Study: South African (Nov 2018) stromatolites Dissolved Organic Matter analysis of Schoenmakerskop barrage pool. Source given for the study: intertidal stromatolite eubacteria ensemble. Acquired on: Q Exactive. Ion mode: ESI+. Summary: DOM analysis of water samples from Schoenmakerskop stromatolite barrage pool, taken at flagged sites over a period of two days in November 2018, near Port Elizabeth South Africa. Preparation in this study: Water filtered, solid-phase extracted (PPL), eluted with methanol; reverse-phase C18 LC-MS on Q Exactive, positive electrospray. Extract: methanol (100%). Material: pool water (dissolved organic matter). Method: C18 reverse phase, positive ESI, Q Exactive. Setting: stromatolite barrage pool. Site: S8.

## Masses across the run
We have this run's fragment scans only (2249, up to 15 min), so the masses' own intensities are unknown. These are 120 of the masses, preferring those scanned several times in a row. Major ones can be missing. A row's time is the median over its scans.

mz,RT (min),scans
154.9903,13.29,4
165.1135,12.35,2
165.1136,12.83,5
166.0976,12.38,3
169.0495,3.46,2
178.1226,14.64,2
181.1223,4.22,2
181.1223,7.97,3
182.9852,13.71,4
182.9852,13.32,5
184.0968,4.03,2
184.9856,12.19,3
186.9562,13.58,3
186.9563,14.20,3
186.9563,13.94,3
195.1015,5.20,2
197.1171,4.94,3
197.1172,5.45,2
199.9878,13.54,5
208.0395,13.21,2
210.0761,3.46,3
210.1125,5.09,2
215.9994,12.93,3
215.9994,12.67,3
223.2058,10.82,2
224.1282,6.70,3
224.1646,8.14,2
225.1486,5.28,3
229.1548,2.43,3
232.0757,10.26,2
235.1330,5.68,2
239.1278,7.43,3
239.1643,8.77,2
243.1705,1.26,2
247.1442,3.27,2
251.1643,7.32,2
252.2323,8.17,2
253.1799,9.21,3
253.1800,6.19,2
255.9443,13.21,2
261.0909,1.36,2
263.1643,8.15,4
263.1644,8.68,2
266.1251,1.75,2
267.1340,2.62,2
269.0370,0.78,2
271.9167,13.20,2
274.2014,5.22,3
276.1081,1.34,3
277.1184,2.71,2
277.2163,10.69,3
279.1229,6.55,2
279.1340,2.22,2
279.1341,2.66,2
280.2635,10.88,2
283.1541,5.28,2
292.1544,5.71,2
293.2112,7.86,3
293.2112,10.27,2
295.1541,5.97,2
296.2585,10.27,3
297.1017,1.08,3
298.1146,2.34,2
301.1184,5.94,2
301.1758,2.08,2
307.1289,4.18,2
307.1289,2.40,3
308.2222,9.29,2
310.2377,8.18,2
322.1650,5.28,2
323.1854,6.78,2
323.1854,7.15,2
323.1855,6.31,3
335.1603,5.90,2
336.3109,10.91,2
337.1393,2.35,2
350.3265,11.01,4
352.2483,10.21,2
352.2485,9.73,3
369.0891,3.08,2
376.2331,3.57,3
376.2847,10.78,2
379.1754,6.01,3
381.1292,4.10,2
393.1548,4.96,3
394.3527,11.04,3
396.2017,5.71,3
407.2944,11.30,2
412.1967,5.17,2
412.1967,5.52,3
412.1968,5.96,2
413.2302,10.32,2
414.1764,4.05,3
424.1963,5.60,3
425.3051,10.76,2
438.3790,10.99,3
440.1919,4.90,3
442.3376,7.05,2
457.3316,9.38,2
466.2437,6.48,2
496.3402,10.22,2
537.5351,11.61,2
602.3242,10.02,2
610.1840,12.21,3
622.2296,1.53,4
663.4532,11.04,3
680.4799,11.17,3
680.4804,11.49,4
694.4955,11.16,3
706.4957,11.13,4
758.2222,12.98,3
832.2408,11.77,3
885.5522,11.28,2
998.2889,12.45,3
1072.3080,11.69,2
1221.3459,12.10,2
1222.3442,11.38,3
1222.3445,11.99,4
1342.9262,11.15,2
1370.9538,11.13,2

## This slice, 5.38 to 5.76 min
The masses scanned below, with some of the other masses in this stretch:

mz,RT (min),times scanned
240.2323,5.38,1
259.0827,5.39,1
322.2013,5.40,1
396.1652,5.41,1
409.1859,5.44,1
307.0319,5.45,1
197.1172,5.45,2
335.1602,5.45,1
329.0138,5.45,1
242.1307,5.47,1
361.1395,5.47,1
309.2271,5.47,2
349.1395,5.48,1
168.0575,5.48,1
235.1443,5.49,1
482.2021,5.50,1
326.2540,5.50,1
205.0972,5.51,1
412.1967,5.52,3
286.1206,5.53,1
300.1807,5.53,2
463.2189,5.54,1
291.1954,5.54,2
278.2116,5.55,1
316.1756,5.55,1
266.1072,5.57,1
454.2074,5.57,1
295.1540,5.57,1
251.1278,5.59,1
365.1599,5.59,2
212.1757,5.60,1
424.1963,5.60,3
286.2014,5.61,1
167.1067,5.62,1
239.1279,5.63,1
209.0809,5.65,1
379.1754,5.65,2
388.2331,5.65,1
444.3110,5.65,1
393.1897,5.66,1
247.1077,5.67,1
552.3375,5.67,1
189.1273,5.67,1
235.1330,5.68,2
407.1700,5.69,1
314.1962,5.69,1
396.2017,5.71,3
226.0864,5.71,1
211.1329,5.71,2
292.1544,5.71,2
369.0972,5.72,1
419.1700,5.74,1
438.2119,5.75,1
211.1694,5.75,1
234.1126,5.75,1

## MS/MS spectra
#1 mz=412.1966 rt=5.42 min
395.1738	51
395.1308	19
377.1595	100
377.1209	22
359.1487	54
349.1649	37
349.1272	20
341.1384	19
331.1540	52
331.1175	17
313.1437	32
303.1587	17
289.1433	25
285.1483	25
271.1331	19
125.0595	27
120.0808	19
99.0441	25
Ion C20H30NO8+, likely [M+NH4]+ of C20H26O8; structure open. Estimated probability 0.92.
Peaks:
  99.0441 = C5H7O2+
  125.0595 = C7H9O2+
  271.1331 = C17H19O3+
  285.1483 = C18H21O3+
  289.1433 = C17H21O4+
  303.1587 = C18H23O4+
  313.1437 = C19H21O4+
  331.1175 = C18H19O6+
  331.1540 = C19H23O5+
  341.1384 = C20H21O5+
  349.1272 = C18H21O7+
  349.1649 = C19H25O6+
  359.1487 = C20H23O6+
  377.1595 = C20H25O7+

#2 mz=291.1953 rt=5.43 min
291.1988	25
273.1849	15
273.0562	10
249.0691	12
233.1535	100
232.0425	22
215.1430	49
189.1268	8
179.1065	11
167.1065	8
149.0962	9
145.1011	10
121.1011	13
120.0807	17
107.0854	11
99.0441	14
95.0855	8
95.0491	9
Neutral losses: H2O to 273.1849. Ranked ion formulas (unconfirmed): C18H27O3+ 0.89. If C18H27O3+: peaks explained: 273.1849 C18H25O2+, 233.1535 C15H21O2+, 215.1430 C15H19O+, 189.1268 C13H17O+, 179.1065 C11H15O2+, 167.1065 C10H15O2+, 149.0962 C10H13O+, 145.1011 C11H13+, 107.0854 C8H11+, 99.0441 C5H7O2+, 95.0855 C7H11+, 95.0491 C6H7O+. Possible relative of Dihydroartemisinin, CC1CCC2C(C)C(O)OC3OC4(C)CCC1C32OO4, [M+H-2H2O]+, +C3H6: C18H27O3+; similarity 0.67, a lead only.

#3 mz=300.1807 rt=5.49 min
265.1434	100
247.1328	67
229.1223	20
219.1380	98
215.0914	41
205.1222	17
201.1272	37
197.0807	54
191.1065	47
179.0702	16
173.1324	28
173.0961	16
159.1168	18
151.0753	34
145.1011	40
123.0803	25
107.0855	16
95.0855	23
Ion C15H26NO5+, likely [M+NH4]+ of C15H22O5; structure open. Estimated probability 0.99.
Peaks:
  95.0855 = C7H11+
  107.0855 = C8H11+
  145.1011 = C11H13+
  151.0753 = C9H11O2+
  159.1168 = C12H15+
  173.0961 = C12H13O+
  173.1324 = C13H17+
  191.1065 = C12H15O2+
  197.0807 = C10H13O4+
  201.1272 = C14H17O+
  205.1222 = C13H17O2+
  215.0914 = C10H15O5+
  219.1380 = C14H19O2+
  229.1223 = C15H17O2+
  247.1328 = C15H19O3+
  265.1434 = C15H21O4+

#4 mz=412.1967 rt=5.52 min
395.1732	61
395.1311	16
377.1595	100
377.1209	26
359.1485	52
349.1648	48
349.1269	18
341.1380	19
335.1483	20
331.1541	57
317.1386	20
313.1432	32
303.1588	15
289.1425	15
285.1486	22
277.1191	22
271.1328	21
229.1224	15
Ion C20H30NO8+, likely [M+NH4]+ of C20H26O8; structure open. Estimated probability 0.96.
Peaks:
  229.1224 = C15H17O2+
  271.1328 = C17H19O3+
  285.1486 = C18H21O3+
  289.1425 = C17H21O4+
  303.1588 = C18H23O4+
  313.1432 = C19H21O4+
  317.1386 = C18H21O5+
  331.1541 = C19H23O5+
  335.1483 = C18H23O6+
  341.1380 = C20H21O5+
  349.1269 = C18H21O7+
  349.1648 = C19H25O6+
  359.1485 = C20H23O6+
  377.1595 = C20H25O7+

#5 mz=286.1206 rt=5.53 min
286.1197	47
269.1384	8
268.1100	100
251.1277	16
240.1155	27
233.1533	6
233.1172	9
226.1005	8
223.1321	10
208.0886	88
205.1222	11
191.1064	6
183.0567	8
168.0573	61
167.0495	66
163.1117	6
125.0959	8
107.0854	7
Ion C14H21ClNO3+, likely [M+H]+ of C14H20ClNO3; structure open. Estimated probability 0.98.
Peaks:
  107.0854 = C8H11+
  125.0959 = C8H13O+
  163.1117 = C11H15O+
  167.0495 = C9H10ClN+•
  168.0573 = C9H11ClN+
  183.0567 = C10H12ClO+
  191.1064 = C12H15O2+
  205.1222 = C13H17O2+
  208.0886 = C12H15ClN+
  223.1321 = C13H19O3+
  240.1155 = C13H19ClNO+
  268.1100 = C14H19ClNO2+
  286.1197 = C14H21ClNO3+ precursor

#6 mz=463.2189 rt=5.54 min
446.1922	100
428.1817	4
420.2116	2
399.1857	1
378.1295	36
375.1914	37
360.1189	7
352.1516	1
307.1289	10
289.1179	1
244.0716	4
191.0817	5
Ion formula C22H31N4O7+; adduct and structure open. Estimated probability 0.95.
Peaks:
  191.0817 = C10H11N2O2+
  307.1289 = C15H19N2O5+
  360.1189 = C17H18N3O6+
  375.1914 = C20H27N2O5+
  378.1295 = C17H20N3O7+
  446.1922 = C22H28N3O7+

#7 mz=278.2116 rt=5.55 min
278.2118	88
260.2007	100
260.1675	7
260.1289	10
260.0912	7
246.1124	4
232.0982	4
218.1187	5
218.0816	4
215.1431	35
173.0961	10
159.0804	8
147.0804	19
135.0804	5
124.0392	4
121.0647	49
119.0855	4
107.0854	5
Formula C17H27NO2, ion [M+H]+. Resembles Venlafaxine (COc1ccc(C(CN(C)C)C2(O)CCCCC2)cc1) but not peak for peak; possibly an isomer.
Peaks:
  121.0647 = C8H9O+
  147.0804 = C10H11O+
  215.1431 = C15H19O+
  260.2007 = C17H26NO+
  278.2118 = C17H28NO2+ precursor

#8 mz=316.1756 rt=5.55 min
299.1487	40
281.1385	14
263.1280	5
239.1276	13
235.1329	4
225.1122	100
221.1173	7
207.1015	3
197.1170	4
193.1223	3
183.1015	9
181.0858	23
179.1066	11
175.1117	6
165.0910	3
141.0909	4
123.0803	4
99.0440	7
Ion C15H26NO6+, likely [M+NH4]+ of C15H22O6; structure open. Estimated probability 0.99.
Peaks:
  99.0440 = C5H7O2+
  175.1117 = C12H15O+
  179.1066 = C11H15O2+
  181.0858 = C10H13O3+
  183.1015 = C10H15O3+
  197.1170 = C11H17O3+
  221.1173 = C13H17O3+
  225.1122 = C12H17O4+
  239.1276 = C13H19O4+
  263.1280 = C15H19O4+
  281.1385 = C15H21O5+
  299.1487 = C15H23O6+

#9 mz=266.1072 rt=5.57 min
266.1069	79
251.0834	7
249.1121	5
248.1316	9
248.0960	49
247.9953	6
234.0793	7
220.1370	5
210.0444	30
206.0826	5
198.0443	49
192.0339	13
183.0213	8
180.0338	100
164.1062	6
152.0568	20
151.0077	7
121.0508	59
Ion C11H16N5OS+, likely [M+H]+ of C11H15N5OS; structure open. Estimated probability 0.92. Likely class: Imidazopyrimidines.
Structure candidates for C11H15N5OS [M+H]+, most likely first:
  21% CC(C)=CCNc1nc(S(C)=O)nc2nc[nH]c12 (in silico)
  79% not listed
Peaks:
  121.0508 = C5H5N4+
  151.0077 = C5H3N4S+
  152.0568 = C5H6N5O+
  180.0338 = C6H6N5S+
  192.0339 = C7H6N5S+
  198.0443 = C6H8N5OS+
  210.0444 = C7H8N5OS+
  248.0960 = C11H14N5S+
  266.1069 = C11H16N5OS+ precursor

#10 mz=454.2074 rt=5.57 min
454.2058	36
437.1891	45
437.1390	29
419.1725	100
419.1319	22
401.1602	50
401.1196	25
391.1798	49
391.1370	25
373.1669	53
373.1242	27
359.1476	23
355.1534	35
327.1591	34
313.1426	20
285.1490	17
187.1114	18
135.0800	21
Ion C22H32NO9+, likely [M+NH4]+ of C22H28O9; structure open. Estimated probability 0.91. Likely class: Prenol lipids. A better scan would help confirm this.
Peaks:
  187.1114 = C13H15O+
  285.1490 = C18H21O3+
  313.1426 = C19H21O4+
  327.1591 = C20H23O4+
  355.1534 = C21H23O5+
  359.1476 = C20H23O6+
  401.1602 = C22H25O7+
  454.2058 = C22H32NO9+ precursor

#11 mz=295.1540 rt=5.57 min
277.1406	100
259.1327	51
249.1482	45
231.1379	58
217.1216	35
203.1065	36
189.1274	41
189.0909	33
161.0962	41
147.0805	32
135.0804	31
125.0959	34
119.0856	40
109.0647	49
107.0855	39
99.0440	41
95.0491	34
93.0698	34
Neutral losses: 2 H2O to 259.1327, CH2O2 to 249.1482, CH2O2 + H2O to 231.1379. Low-mass fragments fit 125.0959 C8H13O+, 119.0856 C9H11+, 109.0647 C7H9O+, 107.0855 C8H11+, 99.0440 C5H7O2+, 95.0491 C6H7O+, 93.0698 C7H9+.

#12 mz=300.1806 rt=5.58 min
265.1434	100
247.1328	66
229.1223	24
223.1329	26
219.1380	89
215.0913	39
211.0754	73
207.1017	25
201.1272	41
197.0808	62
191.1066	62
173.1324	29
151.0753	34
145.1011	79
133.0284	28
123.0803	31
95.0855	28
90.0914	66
Ion formula C15H26NO5+; adduct and structure open. Estimated probability 1.00.
Peaks:
  95.0855 = C7H11+
  133.0284 = C8H5O2+
  145.1011 = C11H13+
  151.0753 = C9H11O2+
  173.1324 = C13H17+
  191.1066 = C12H15O2+
  197.0808 = C10H13O4+
  201.1272 = C14H17O+
  207.1017 = C12H15O3+
  215.0913 = C10H15O5+
  219.1380 = C14H19O2+
  223.1329 = C13H19O3+
  229.1223 = C15H17O2+
  247.1328 = C15H19O3+
  265.1434 = C15H21O4+

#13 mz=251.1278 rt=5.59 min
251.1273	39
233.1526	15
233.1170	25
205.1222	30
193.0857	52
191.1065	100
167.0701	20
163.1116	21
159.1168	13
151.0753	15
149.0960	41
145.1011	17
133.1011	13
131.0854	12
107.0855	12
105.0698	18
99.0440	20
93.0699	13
Ion formula C14H19O4+; adduct and structure open. Estimated probability 1.00.
Peaks:
  93.0699 = C7H9+
  99.0440 = C5H7O2+
  105.0698 = C8H9+
  107.0855 = C8H11+
  131.0854 = C10H11+
  145.1011 = C11H13+
  149.0960 = C10H13O+
  151.0753 = C9H11O2+
  159.1168 = C12H15+
  163.1116 = C11H15O+
  167.0701 = C9H11O3+
  191.1065 = C12H15O2+
  193.0857 = C11H13O3+
  205.1222 = C13H17O2+
  233.1170 = C14H17O3+
  251.1273 = C14H19O4+ precursor

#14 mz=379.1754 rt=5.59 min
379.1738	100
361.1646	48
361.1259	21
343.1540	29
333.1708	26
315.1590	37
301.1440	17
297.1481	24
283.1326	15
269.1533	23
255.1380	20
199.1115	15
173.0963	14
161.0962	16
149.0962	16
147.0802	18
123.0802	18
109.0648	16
Ion formula C20H27O7+; adduct and structure open. Estimated probability 1.00.
Peaks:
  109.0648 = C7H9O+
  147.0802 = C10H11O+
  149.0962 = C10H13O+
  161.0962 = C11H13O+
  173.0963 = C12H13O+
  199.1115 = C14H15O+
  255.1380 = C17H19O2+
  269.1533 = C18H21O2+
  283.1326 = C18H19O3+
  297.1481 = C19H21O3+
  301.1440 = C18H21O4+
  315.1590 = C19H23O4+
  343.1540 = C20H23O5+
  361.1646 = C20H25O6+
  379.1738 = C20H27O7+ precursor

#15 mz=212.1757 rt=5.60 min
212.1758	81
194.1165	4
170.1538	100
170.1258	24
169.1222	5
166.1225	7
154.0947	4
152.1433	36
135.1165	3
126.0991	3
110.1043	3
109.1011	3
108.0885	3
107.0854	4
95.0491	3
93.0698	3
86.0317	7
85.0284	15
Tentative composition C11H22N3O+. Estimated probability 0.65.
Peaks:
  107.0854 = C8H11+
  152.1433 = C10H18N+
  166.1225 = C10H16NO+
  170.1538 = C10H20NO+
  212.1758 = C11H22N3O+ precursor

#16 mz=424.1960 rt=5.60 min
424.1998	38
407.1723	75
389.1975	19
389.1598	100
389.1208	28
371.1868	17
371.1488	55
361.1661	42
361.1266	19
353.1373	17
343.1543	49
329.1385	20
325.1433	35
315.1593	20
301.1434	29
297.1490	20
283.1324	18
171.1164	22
Ion C21H30NO8+, likely [M+NH4]+ of C21H26O8; structure open. Estimated probability 0.89.
Peaks:
  171.1164 = C13H15+
  283.1324 = C18H19O3+
  297.1490 = C19H21O3+
  301.1434 = C18H21O4+
  315.1593 = C19H23O4+
  325.1433 = C20H21O4+
  329.1385 = C19H21O5+
  343.1543 = C20H23O5+
  353.1373 = C21H21O5+
  371.1488 = C21H23O6+
  389.1598 = C21H25O7+
  424.1998 = C21H30NO8+ precursor

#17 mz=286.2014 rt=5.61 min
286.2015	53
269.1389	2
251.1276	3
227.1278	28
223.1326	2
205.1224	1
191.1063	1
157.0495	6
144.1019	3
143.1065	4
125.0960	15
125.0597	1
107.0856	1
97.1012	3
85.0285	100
Ion formula C15H28NO4+; adduct and structure open. Estimated probability 1.00. Likely class: Fatty Acyls.
Peaks:
  85.0285 = C4H5O2+
  125.0960 = C8H13O+
  157.0495 = C7H9O4+
  227.1278 = C12H19O4+
  286.2015 = C15H28NO4+ precursor

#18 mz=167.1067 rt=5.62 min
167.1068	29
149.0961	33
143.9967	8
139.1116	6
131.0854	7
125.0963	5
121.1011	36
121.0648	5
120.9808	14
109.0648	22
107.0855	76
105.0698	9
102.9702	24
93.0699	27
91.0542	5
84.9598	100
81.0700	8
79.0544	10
Ion formula C10H15O2+; adduct and structure open. Estimated probability 1.00.
Peaks:
  79.0544 = C6H7+
  81.0700 = C6H9+
  91.0542 = C7H7+
  93.0699 = C7H9+
  105.0698 = C8H9+
  107.0855 = C8H11+
  109.0648 = C7H9O+
  121.0648 = C8H9O+
  125.0963 = C8H13O+
  131.0854 = C10H11+
  139.1116 = C9H15O+
  149.0961 = C10H13O+
  167.1068 = C10H15O2+ precursor

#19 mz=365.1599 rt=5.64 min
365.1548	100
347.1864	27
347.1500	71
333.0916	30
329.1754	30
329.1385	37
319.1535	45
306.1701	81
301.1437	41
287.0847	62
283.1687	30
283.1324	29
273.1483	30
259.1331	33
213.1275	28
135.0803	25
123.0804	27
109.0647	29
Neutral losses: H2O to 347.1500, 2 H2O to 329.1385, CH2O2 to 319.1535, CH2O2 + H2O to 301.1437. Low-mass fragments fit 109.0647 C7H9O+.

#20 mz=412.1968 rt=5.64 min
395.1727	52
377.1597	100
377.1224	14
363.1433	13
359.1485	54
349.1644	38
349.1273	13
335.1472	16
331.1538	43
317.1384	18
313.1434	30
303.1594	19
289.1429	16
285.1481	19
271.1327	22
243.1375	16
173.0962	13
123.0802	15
Ion C20H30NO8+, likely [M+NH4]+ of C20H26O8; structure open. Estimated probability 0.95.
Peaks:
  173.0962 = C12H13O+
  243.1375 = C16H19O2+
  271.1327 = C17H19O3+
  285.1481 = C18H21O3+
  289.1429 = C17H21O4+
  303.1594 = C18H23O4+
  313.1434 = C19H21O4+
  317.1384 = C18H21O5+
  331.1538 = C19H23O5+
  349.1273 = C18H21O7+
  349.1644 = C19H25O6+
  359.1485 = C20H23O6+
  363.1433 = C19H23O7+
  377.1597 = C20H25O7+

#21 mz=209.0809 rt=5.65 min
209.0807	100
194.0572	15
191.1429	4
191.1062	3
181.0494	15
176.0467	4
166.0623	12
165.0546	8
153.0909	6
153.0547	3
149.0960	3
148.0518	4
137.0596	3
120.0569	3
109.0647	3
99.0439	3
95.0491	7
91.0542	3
Ion formula C11H13O4+; adduct and structure open. Estimated probability 1.00.
Peaks:
  91.0542 = C7H7+
  95.0491 = C6H7O+
  99.0439 = C5H7O2+
  109.0647 = C7H9O+
  120.0569 = C8H8O+•
  137.0596 = C8H9O2+
  148.0518 = C9H8O2+•
  153.0547 = C8H9O3+
  153.0909 = C9H13O2+
  165.0546 = C9H9O3+
  166.0623 = C9H10O3+•
  176.0467 = C10H8O3+•
  181.0494 = C9H9O4+
  194.0572 = C10H10O4+•
  209.0807 = C11H13O4+ precursor

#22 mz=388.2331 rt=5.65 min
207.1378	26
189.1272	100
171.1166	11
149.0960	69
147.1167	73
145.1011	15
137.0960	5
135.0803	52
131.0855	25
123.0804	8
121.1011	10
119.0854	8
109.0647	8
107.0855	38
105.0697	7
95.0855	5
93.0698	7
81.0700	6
Ion C19H34NO7+, likely [M+NH4]+ of C19H30O7; structure open. Estimated probability 0.98.
Peaks:
  81.0700 = C6H9+
  93.0698 = C7H9+
  95.0855 = C7H11+
  105.0697 = C8H9+
  107.0855 = C8H11+
  109.0647 = C7H9O+
  119.0854 = C9H11+
  131.0855 = C10H11+
  137.0960 = C9H13O+
  145.1011 = C11H13+
  147.1167 = C11H15+
  149.0960 = C10H13O+
  171.1166 = C13H15+
  189.1272 = C13H17O+
  207.1378 = C13H19O2+

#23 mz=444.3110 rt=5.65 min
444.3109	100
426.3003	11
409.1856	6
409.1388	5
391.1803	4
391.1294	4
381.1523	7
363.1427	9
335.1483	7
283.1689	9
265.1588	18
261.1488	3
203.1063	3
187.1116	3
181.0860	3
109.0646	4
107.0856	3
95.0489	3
Tentative composition C27H42NO4+. Estimated probability 0.84.
Peaks:
  95.0489 = C6H7O+
  107.0856 = C8H11+
  109.0646 = C7H9O+
  181.0860 = C10H13O3+
  187.1116 = C13H15O+
  203.1063 = C13H15O2+
  261.1488 = C16H21O3+
  283.1689 = C19H23O2+
  426.3003 = C27H40NO3+
  444.3109 = C27H42NO4+ precursor

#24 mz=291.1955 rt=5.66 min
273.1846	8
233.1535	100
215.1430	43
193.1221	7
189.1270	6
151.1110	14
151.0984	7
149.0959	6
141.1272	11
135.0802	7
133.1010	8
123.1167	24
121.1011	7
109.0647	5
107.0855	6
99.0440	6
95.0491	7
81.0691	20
Ion formula C18H27O3+; adduct and structure open. Estimated probability 1.00.
Peaks:
  81.0691 = C6H9+
  95.0491 = C6H7O+
  99.0440 = C5H7O2+
  107.0855 = C8H11+
  109.0647 = C7H9O+
  123.1167 = C9H15+
  141.1272 = C9H17O+
  149.0959 = C10H13O+
  151.1110 = C10H15O+
  189.1270 = C13H17O+
  193.1221 = C12H17O2+
  215.1430 = C15H19O+
  233.1535 = C15H21O2+
  273.1846 = C18H25O2+

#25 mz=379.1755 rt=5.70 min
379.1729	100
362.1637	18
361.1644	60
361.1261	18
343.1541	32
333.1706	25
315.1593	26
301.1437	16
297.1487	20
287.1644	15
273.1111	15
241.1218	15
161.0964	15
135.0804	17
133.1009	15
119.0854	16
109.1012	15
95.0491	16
Ion formula C20H27O7+; adduct and structure open. Estimated probability 1.00.
Peaks:
  95.0491 = C6H7O+
  109.1012 = C8H13+
  119.0854 = C9H11+
  161.0964 = C11H13O+
  241.1218 = C16H17O2+
  273.1111 = C16H17O4+
  287.1644 = C18H23O3+
  297.1487 = C19H21O3+
  301.1437 = C18H21O4+
  315.1593 = C19H23O4+
  333.1706 = C19H25O5+
  343.1541 = C20H23O5+
  361.1644 = C20H25O6+
  379.1729 = C20H27O7+ precursor

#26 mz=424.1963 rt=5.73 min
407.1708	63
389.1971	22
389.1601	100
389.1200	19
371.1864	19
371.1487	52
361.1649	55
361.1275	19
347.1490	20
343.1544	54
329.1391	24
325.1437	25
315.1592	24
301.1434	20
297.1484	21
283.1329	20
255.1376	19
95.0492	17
Ion formula C21H30NO8+; adduct and structure open. Estimated probability 0.99.
Peaks:
  95.0492 = C6H7O+
  255.1376 = C17H19O2+
  283.1329 = C18H19O3+
  297.1484 = C19H21O3+
  301.1434 = C18H21O4+
  315.1592 = C19H23O4+
  325.1437 = C20H21O4+
  329.1391 = C19H21O5+
  343.1544 = C20H23O5+
  347.1490 = C19H23O6+
  361.1275 = C19H21O7+
  361.1649 = C20H25O6+
  371.1487 = C21H23O6+
  389.1601 = C21H25O7+
  407.1708 = C21H27O8+

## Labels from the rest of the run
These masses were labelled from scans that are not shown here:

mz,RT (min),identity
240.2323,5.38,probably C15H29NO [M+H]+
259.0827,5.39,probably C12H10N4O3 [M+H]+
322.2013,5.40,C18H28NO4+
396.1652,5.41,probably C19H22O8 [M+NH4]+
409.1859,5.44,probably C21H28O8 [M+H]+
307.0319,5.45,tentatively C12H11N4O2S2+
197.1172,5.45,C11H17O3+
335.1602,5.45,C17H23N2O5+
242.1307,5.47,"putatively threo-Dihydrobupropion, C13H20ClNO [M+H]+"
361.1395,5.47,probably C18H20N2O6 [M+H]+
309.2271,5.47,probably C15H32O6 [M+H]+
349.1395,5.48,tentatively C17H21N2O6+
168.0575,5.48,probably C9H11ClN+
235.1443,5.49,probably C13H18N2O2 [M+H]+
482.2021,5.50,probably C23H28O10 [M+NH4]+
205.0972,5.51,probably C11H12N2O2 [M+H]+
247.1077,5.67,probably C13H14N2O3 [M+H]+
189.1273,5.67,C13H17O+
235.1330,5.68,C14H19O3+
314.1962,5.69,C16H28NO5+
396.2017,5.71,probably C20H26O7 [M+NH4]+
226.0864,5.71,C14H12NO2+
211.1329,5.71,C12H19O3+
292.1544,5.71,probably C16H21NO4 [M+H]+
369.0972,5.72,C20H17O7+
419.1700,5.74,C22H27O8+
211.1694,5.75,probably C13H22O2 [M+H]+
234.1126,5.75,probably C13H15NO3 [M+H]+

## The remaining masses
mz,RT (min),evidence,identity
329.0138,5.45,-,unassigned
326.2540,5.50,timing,probably [M+NH4]+ of the molecule that gives 309.2271 (C15H32O6)
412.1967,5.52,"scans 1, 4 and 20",probably C20H26O8 [M+NH4]+
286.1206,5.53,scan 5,probably C14H20ClNO3 [M+H]+
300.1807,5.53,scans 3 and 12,probably C15H22O5 [M+NH4]+
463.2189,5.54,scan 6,C22H31N4O7+
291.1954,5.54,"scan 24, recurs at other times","C18H27O3+ (perhaps background, or a peak's tail)"
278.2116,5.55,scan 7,"tentatively Venlafaxine or an isomer, C17H27NO2 [M+H]+"
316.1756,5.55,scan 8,probably C15H22O6 [M+NH4]+
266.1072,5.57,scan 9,probably C11H15N5OS [M+H]+
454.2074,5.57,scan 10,probably C22H28O9 [M+NH4]+
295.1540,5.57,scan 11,unassigned
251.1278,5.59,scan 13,C14H19O4+
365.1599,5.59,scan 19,unassigned
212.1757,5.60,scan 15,tentatively C11H22N3O+
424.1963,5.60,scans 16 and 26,probably C21H26O8 [M+NH4]+
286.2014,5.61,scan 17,C15H28NO4+
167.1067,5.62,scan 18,C10H15O2+
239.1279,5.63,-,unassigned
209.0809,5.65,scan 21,C11H13O4+
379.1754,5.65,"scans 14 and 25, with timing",probably [M+H]+ of the molecule that gives 396.2017 (C20H26O7)
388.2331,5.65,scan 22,probably C19H30O7 [M+NH4]+
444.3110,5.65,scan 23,tentatively C27H42NO4+
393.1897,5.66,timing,probably [M+Na]+ of the molecule that gives 388.2331 (C19H30O7)
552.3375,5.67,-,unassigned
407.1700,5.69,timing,probably [M+H]+ of the molecule that gives 424.1963 (C21H26O8)
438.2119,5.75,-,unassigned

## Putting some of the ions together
- At 5.47 min, 2 masses probably come from one molecule, C15H32O6: 309.2271 [M+H]+ and 326.2540 [M+NH4]+.
- At 5.60 min, 2 masses probably come from one molecule, C21H26O8: 424.1963 [M+NH4]+ and 407.1700 [M+H]+.
- At 5.65 min, 2 masses probably come from one molecule, C19H30O7: 388.2331 [M+NH4]+ and 393.1897 [M+Na]+.
- At 5.71 min, 2 masses probably come from one molecule, C20H26O7: 396.2017 [M+NH4]+ and 379.1754 [M+H]+.